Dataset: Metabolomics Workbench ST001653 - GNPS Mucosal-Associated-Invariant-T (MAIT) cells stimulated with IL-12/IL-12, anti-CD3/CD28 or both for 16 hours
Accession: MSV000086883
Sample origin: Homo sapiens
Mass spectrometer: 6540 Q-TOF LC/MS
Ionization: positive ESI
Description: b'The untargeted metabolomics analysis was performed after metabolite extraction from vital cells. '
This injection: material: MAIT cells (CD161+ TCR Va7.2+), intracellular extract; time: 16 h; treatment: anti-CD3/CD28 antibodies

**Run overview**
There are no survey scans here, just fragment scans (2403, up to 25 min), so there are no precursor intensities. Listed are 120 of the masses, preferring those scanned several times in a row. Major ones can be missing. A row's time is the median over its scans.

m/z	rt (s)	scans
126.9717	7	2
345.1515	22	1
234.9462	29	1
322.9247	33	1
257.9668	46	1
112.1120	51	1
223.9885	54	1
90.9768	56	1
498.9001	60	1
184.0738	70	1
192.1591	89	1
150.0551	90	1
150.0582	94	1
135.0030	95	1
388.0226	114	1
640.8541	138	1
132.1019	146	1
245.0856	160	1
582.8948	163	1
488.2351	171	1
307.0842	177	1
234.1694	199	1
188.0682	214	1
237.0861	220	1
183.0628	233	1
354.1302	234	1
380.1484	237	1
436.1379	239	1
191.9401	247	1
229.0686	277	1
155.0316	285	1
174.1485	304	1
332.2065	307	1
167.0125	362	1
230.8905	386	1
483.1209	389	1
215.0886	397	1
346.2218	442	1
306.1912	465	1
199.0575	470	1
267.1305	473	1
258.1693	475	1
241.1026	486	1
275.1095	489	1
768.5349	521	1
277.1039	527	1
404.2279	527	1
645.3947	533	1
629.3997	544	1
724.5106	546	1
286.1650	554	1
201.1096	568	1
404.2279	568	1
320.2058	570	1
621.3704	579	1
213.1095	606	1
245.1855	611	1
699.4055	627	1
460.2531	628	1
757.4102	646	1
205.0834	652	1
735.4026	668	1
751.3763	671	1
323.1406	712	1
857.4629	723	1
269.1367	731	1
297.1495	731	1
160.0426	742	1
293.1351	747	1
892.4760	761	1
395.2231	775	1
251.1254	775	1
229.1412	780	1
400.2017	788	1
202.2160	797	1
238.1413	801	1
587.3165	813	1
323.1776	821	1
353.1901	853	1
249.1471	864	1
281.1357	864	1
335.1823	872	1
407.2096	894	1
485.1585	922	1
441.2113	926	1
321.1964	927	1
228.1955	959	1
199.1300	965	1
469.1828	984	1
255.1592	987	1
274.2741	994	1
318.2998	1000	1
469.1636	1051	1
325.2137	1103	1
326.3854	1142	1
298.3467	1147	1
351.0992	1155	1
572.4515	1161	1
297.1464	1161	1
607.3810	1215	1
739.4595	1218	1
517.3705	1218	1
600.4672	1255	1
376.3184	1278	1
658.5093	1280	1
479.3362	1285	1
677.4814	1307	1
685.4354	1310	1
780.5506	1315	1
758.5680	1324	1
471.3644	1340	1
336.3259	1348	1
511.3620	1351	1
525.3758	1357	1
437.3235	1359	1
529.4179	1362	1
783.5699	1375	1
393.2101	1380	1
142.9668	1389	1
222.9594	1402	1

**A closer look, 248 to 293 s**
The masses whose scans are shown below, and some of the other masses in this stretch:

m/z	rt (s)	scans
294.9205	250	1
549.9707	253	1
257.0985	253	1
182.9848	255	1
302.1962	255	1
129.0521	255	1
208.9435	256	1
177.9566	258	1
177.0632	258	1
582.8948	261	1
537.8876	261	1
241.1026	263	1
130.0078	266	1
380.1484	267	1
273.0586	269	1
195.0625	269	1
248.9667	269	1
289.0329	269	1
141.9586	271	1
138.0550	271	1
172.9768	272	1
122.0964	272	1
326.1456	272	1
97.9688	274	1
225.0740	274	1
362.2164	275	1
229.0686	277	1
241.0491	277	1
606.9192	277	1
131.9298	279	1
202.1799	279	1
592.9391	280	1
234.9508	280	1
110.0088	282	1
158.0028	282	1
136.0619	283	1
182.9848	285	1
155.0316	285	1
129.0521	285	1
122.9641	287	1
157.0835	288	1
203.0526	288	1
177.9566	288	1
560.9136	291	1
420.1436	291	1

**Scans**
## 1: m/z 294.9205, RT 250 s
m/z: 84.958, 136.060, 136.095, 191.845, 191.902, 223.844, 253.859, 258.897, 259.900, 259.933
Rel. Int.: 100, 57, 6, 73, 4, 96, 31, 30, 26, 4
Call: Likely inorganic or metal-containing ion.

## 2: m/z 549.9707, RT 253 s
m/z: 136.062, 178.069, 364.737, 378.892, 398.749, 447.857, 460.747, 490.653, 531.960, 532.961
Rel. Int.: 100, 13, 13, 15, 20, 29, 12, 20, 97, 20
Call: Likely inorganic or metal-containing ion.

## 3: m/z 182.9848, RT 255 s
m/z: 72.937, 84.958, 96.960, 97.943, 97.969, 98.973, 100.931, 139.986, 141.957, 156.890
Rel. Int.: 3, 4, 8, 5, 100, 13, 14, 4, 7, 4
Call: Likely inorganic or metal-containing ion.

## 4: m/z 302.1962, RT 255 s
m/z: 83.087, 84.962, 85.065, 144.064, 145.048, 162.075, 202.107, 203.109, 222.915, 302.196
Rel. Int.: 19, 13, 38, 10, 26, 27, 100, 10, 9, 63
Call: Tentative composition C15H28NO5+. A better scan would help confirm this.
Chance of each structure for C15H27NO5 [M+H]+:
CC1(C)CC(O)CC(C)(C)N1CCOC(=O)CCC(=O)O: 12%
CC1(C)CC(O)CC(C)(C)N1CCOC(=O)CCOC=O: 4%
none of these: 84%
Peak assignments:
85.065 = C5H9O+
202.107 = C9H16NO4+
302.196 = precursor

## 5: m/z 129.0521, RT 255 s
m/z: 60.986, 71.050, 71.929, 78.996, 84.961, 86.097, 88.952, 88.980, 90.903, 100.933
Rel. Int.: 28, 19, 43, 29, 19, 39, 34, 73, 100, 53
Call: Likely inorganic or metal-containing ion. A better scan would help confirm this.

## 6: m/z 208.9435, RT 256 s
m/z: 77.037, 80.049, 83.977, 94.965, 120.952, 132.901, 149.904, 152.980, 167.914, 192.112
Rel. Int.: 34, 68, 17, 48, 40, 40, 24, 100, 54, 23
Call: Likely inorganic or metal-containing ion.

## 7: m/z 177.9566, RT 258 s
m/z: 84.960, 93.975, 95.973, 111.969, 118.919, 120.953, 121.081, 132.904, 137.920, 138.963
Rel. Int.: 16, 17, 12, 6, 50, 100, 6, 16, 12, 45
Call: Likely inorganic or metal-containing ion.

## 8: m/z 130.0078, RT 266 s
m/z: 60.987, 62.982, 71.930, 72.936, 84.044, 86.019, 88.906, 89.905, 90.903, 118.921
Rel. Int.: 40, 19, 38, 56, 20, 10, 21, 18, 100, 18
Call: Likely inorganic or metal-containing ion.

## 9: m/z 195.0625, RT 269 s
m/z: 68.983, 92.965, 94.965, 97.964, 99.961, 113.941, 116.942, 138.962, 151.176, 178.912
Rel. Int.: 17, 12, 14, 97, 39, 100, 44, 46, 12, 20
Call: Tentative composition C6H7N6O2+. Some main peaks are unassigned, so the spectrum may be mixed.

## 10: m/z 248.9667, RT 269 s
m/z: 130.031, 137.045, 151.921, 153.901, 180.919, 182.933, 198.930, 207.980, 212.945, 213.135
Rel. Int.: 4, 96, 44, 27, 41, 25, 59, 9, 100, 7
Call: Tentative composition C5H6N4O2PS2+.

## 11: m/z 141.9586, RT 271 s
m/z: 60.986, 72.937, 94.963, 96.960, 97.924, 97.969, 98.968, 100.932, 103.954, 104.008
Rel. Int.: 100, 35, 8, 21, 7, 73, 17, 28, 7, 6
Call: Likely inorganic or metal-containing ion.

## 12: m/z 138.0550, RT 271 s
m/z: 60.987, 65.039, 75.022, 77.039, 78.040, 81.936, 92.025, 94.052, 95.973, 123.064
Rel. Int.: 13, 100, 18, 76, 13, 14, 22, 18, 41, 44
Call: Composition C7H8NO2+; not identified further. Likely class: Benzene and substituted derivatives.
Peak assignments:
65.039 = C5H5+
77.039 = C6H5+
92.025 = C6H4O+•

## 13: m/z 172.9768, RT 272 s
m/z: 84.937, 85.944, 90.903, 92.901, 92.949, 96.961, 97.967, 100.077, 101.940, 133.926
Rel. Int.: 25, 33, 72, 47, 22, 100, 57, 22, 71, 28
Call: Likely inorganic or metal-containing ion.

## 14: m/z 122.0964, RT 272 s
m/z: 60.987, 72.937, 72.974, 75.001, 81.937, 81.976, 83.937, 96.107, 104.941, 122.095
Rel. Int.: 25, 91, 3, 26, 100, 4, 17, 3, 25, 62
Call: Tentative composition C8H12N+. Some main peaks are unassigned, so the spectrum may be mixed.

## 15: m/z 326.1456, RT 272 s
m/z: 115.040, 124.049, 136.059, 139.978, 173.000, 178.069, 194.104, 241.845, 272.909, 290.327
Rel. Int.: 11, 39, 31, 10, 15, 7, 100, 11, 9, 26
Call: C13H20N5O5+; most likely C13H19N5O5 as [M+H]+. No structure assigned. Likely class: Purine nucleosides. A better scan would help confirm this.
Chance of each structure for C13H19N5O5 [M+H]+:
OCCCNc1ncnc2c1ncn2C1OC(CO)C(O)C1O: 9%
CC(CO)Nc1ncnc2c1ncn2C1OC(CO)C(O)C1O: 9%
CC(O)CNc1ncnc2c1ncn2C1OC(CO)C(O)C1O: 3%
none of these: 79%
Peak assignments:
115.040 = C5H7O3+
194.104 = C8H12N5O+

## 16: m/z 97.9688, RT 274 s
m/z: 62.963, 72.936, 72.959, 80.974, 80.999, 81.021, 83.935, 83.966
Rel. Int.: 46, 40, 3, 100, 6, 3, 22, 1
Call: Likely inorganic or metal-containing ion. A better scan would help confirm this.

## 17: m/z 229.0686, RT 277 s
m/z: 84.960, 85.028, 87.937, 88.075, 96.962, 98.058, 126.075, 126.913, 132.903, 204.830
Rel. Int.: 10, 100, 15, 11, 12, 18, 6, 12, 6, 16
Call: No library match. No confident formula. Fragments with one fitting formula: 85.028 C4H5O2+.

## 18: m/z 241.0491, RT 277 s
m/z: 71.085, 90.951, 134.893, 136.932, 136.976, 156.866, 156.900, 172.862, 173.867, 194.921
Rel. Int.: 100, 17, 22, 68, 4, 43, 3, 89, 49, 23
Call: Likely inorganic or metal-containing ion.

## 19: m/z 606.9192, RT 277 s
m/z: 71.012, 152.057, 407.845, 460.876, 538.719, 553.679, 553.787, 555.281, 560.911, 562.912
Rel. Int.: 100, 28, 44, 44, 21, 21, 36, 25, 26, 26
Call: Likely inorganic or metal-containing ion.

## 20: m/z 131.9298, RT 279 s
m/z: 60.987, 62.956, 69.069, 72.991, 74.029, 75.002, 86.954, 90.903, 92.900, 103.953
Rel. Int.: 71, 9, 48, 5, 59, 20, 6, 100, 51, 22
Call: Likely inorganic or metal-containing ion.

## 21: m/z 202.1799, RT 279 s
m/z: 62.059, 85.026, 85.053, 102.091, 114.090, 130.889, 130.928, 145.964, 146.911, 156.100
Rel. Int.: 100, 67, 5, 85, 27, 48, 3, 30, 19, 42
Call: Tentatively 4-Hydroxy-1-(2-hydroxyethyl)-2,2,6,6-tetramethylpiperidine, CC1(C)CC(O)CC(C)(C)N1CCO (C11H23NO2, [M+H]+).

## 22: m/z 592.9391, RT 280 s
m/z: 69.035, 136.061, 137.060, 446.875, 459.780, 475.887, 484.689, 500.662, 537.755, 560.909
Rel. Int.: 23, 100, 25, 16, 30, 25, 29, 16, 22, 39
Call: Likely inorganic or metal-containing ion.

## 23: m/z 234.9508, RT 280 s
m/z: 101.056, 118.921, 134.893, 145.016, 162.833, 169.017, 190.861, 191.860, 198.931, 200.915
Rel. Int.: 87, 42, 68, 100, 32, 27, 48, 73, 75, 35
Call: Likely inorganic or metal-containing ion.

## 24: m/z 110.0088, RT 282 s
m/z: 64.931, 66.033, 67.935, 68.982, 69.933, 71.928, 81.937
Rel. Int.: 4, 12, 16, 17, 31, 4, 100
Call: Likely inorganic or metal-containing ion. A better scan would help confirm this.

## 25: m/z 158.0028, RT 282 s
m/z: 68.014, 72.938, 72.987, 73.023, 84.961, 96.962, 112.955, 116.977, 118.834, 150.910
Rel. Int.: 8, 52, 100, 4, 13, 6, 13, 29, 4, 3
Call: Likely inorganic or metal-containing ion.

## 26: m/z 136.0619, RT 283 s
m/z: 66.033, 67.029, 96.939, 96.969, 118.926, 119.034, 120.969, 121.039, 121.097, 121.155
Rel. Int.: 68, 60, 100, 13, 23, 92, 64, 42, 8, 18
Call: Composition C5H6N5+; not identified further.

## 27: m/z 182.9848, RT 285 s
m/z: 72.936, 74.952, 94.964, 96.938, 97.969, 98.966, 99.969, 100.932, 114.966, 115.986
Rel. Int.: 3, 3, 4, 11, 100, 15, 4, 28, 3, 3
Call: Likely inorganic or metal-containing ion.

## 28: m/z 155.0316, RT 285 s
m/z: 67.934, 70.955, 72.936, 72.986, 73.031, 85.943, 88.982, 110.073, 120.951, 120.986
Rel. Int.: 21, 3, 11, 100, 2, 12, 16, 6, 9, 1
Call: Likely inorganic or metal-containing ion.

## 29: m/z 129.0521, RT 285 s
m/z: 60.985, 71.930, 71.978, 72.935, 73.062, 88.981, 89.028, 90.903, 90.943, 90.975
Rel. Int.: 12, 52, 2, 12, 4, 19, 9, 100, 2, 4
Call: Likely inorganic or metal-containing ion.

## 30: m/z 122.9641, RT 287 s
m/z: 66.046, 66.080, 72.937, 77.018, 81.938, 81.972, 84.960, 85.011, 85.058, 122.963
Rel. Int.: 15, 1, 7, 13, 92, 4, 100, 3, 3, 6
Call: Likely inorganic or metal-containing ion.

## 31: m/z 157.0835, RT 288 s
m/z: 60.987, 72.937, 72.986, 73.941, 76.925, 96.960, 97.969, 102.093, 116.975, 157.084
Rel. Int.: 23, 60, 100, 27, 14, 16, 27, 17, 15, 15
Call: Likely inorganic or metal-containing ion. A better scan would help confirm this.

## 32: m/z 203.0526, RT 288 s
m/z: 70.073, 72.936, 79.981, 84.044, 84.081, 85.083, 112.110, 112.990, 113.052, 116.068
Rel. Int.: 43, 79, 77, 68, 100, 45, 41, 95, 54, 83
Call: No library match. No confident formula. Fragments with one fitting formula: 84.044 C4H6NO+. Often a marker: 84.044 (glutamate or glutamine fragment); isomers are possible.

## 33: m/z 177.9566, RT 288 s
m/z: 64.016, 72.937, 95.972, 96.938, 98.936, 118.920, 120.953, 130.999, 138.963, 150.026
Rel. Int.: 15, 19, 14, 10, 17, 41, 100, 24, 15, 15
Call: Likely inorganic or metal-containing ion.

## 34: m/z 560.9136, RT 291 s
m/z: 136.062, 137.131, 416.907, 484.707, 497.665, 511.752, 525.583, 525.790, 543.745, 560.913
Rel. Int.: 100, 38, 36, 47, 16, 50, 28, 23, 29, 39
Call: Likely inorganic or metal-containing ion.

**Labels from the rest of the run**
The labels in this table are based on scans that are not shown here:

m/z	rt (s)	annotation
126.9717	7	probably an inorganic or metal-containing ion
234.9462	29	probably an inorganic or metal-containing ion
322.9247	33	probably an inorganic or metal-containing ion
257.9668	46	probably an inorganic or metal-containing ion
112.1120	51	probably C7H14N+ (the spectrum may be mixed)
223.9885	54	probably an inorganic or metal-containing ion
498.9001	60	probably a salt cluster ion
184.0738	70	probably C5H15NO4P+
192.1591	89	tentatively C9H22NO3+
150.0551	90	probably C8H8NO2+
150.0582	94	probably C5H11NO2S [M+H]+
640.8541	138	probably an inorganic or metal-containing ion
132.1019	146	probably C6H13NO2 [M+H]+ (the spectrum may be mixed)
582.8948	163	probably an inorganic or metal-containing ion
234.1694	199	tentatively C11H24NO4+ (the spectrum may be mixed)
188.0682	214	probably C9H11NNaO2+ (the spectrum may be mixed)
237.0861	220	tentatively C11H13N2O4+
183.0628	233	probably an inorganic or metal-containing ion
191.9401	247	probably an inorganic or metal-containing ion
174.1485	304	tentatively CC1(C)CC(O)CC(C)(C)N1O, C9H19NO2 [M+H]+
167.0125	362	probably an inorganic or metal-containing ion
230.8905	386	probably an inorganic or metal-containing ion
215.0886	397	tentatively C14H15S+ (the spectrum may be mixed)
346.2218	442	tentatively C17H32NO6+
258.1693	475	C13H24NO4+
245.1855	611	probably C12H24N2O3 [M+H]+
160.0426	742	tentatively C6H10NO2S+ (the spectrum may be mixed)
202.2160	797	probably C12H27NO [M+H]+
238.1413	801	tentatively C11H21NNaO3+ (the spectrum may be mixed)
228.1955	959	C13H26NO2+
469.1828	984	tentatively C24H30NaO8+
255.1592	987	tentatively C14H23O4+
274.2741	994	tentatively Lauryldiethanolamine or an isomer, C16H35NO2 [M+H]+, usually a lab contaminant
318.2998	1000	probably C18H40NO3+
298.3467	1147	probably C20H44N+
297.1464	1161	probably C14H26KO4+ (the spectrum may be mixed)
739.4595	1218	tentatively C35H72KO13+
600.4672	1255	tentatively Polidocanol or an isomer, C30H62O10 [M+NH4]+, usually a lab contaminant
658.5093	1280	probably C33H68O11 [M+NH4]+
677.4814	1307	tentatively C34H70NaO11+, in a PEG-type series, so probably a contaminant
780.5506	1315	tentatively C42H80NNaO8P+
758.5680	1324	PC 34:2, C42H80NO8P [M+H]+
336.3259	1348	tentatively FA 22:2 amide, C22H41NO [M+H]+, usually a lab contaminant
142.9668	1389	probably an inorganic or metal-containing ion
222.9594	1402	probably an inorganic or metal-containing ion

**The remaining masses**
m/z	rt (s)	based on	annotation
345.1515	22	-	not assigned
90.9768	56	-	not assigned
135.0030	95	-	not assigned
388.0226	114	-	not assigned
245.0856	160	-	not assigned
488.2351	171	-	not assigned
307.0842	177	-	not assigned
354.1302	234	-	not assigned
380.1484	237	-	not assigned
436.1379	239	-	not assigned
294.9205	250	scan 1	probably an inorganic or metal-containing ion
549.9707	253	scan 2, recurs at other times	probably an inorganic or metal-containing ion (perhaps background, or a peak's tail)
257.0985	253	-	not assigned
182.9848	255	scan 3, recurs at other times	probably an inorganic or metal-containing ion (perhaps background, or a peak's tail)
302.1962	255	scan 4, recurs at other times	tentatively C15H28NO5+ (perhaps background, or a peak's tail)
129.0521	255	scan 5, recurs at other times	probably an inorganic or metal-containing ion (perhaps background, or a peak's tail)
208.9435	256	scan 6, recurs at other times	probably an inorganic or metal-containing ion (perhaps background, or a peak's tail)
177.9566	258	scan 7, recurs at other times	probably an inorganic or metal-containing ion (perhaps background, or a peak's tail)
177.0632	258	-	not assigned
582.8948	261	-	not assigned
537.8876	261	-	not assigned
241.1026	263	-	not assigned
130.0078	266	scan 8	probably an inorganic or metal-containing ion
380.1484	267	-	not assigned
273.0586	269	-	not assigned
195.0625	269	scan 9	tentatively C6H7N6O2+ (the spectrum may be mixed)
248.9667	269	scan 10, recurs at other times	tentatively C5H6N4O2PS2+ (perhaps background, or a peak's tail)
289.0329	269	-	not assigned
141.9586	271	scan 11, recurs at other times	probably an inorganic or metal-containing ion (perhaps background, or a peak's tail)
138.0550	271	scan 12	C7H8NO2+
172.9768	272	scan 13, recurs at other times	probably an inorganic or metal-containing ion (perhaps background, or a peak's tail)
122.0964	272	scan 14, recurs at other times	tentatively C8H12N+ (the spectrum may be mixed) (perhaps background, or a peak's tail)
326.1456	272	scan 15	probably C13H19N5O5 [M+H]+
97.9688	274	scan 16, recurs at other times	probably an inorganic or metal-containing ion (perhaps background, or a peak's tail)
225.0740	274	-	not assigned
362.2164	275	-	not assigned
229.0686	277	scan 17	not assigned
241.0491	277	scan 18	probably an inorganic or metal-containing ion
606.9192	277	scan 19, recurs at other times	probably an inorganic or metal-containing ion (perhaps background, or a peak's tail)
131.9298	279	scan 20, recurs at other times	probably an inorganic or metal-containing ion (perhaps background, or a peak's tail)
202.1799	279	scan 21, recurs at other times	tentatively 4-Hydroxy-1-(2-hydroxyethyl)-2,2,6,6-tetramethylpiperidine, C11H23NO2 [M+H]+, usually a lab contaminant (perhaps background, or a peak's tail)
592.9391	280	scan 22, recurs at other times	probably an inorganic or metal-containing ion (perhaps background, or a peak's tail)
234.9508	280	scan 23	probably an inorganic or metal-containing ion
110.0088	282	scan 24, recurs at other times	probably an inorganic or metal-containing ion (perhaps background, or a peak's tail)
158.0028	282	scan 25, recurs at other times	probably an inorganic or metal-containing ion (perhaps background, or a peak's tail)
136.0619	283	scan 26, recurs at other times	probably C5H6N5+ (perhaps background, or a peak's tail)
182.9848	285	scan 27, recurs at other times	probably an inorganic or metal-containing ion (perhaps background, or a peak's tail)
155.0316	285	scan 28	probably an inorganic or metal-containing ion
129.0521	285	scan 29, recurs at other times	probably an inorganic or metal-containing ion (perhaps background, or a peak's tail)
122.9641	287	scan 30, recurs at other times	probably an inorganic or metal-containing ion (perhaps background, or a peak's tail)
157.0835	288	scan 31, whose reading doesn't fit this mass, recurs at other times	not assigned (perhaps background, or a peak's tail)
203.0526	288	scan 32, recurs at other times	not assigned (perhaps background, or a peak's tail)
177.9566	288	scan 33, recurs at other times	probably an inorganic or metal-containing ion (perhaps background, or a peak's tail)
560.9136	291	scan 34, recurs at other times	probably an inorganic or metal-containing ion (perhaps background, or a peak's tail)
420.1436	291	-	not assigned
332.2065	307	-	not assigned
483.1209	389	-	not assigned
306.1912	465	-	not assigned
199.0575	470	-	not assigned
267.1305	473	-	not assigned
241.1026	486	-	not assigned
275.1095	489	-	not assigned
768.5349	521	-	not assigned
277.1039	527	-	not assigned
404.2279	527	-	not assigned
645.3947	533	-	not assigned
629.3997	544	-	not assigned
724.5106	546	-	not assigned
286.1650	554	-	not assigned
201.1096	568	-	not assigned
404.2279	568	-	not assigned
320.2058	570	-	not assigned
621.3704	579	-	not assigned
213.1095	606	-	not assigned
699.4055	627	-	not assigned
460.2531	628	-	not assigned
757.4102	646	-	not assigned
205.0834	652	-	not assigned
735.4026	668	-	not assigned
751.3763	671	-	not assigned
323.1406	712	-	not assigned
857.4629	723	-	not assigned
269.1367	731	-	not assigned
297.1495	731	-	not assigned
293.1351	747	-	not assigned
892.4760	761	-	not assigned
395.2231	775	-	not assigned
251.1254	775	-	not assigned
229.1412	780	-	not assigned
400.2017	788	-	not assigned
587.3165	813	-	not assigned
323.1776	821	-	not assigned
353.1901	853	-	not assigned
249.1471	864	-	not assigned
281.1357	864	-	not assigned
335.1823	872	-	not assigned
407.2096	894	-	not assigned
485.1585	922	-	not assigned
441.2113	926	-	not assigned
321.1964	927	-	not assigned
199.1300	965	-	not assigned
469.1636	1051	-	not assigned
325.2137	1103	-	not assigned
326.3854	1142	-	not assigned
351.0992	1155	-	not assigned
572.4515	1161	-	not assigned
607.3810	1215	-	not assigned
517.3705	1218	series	probably a PEG-type polymer or detergent, in a series with steps of C2H4O
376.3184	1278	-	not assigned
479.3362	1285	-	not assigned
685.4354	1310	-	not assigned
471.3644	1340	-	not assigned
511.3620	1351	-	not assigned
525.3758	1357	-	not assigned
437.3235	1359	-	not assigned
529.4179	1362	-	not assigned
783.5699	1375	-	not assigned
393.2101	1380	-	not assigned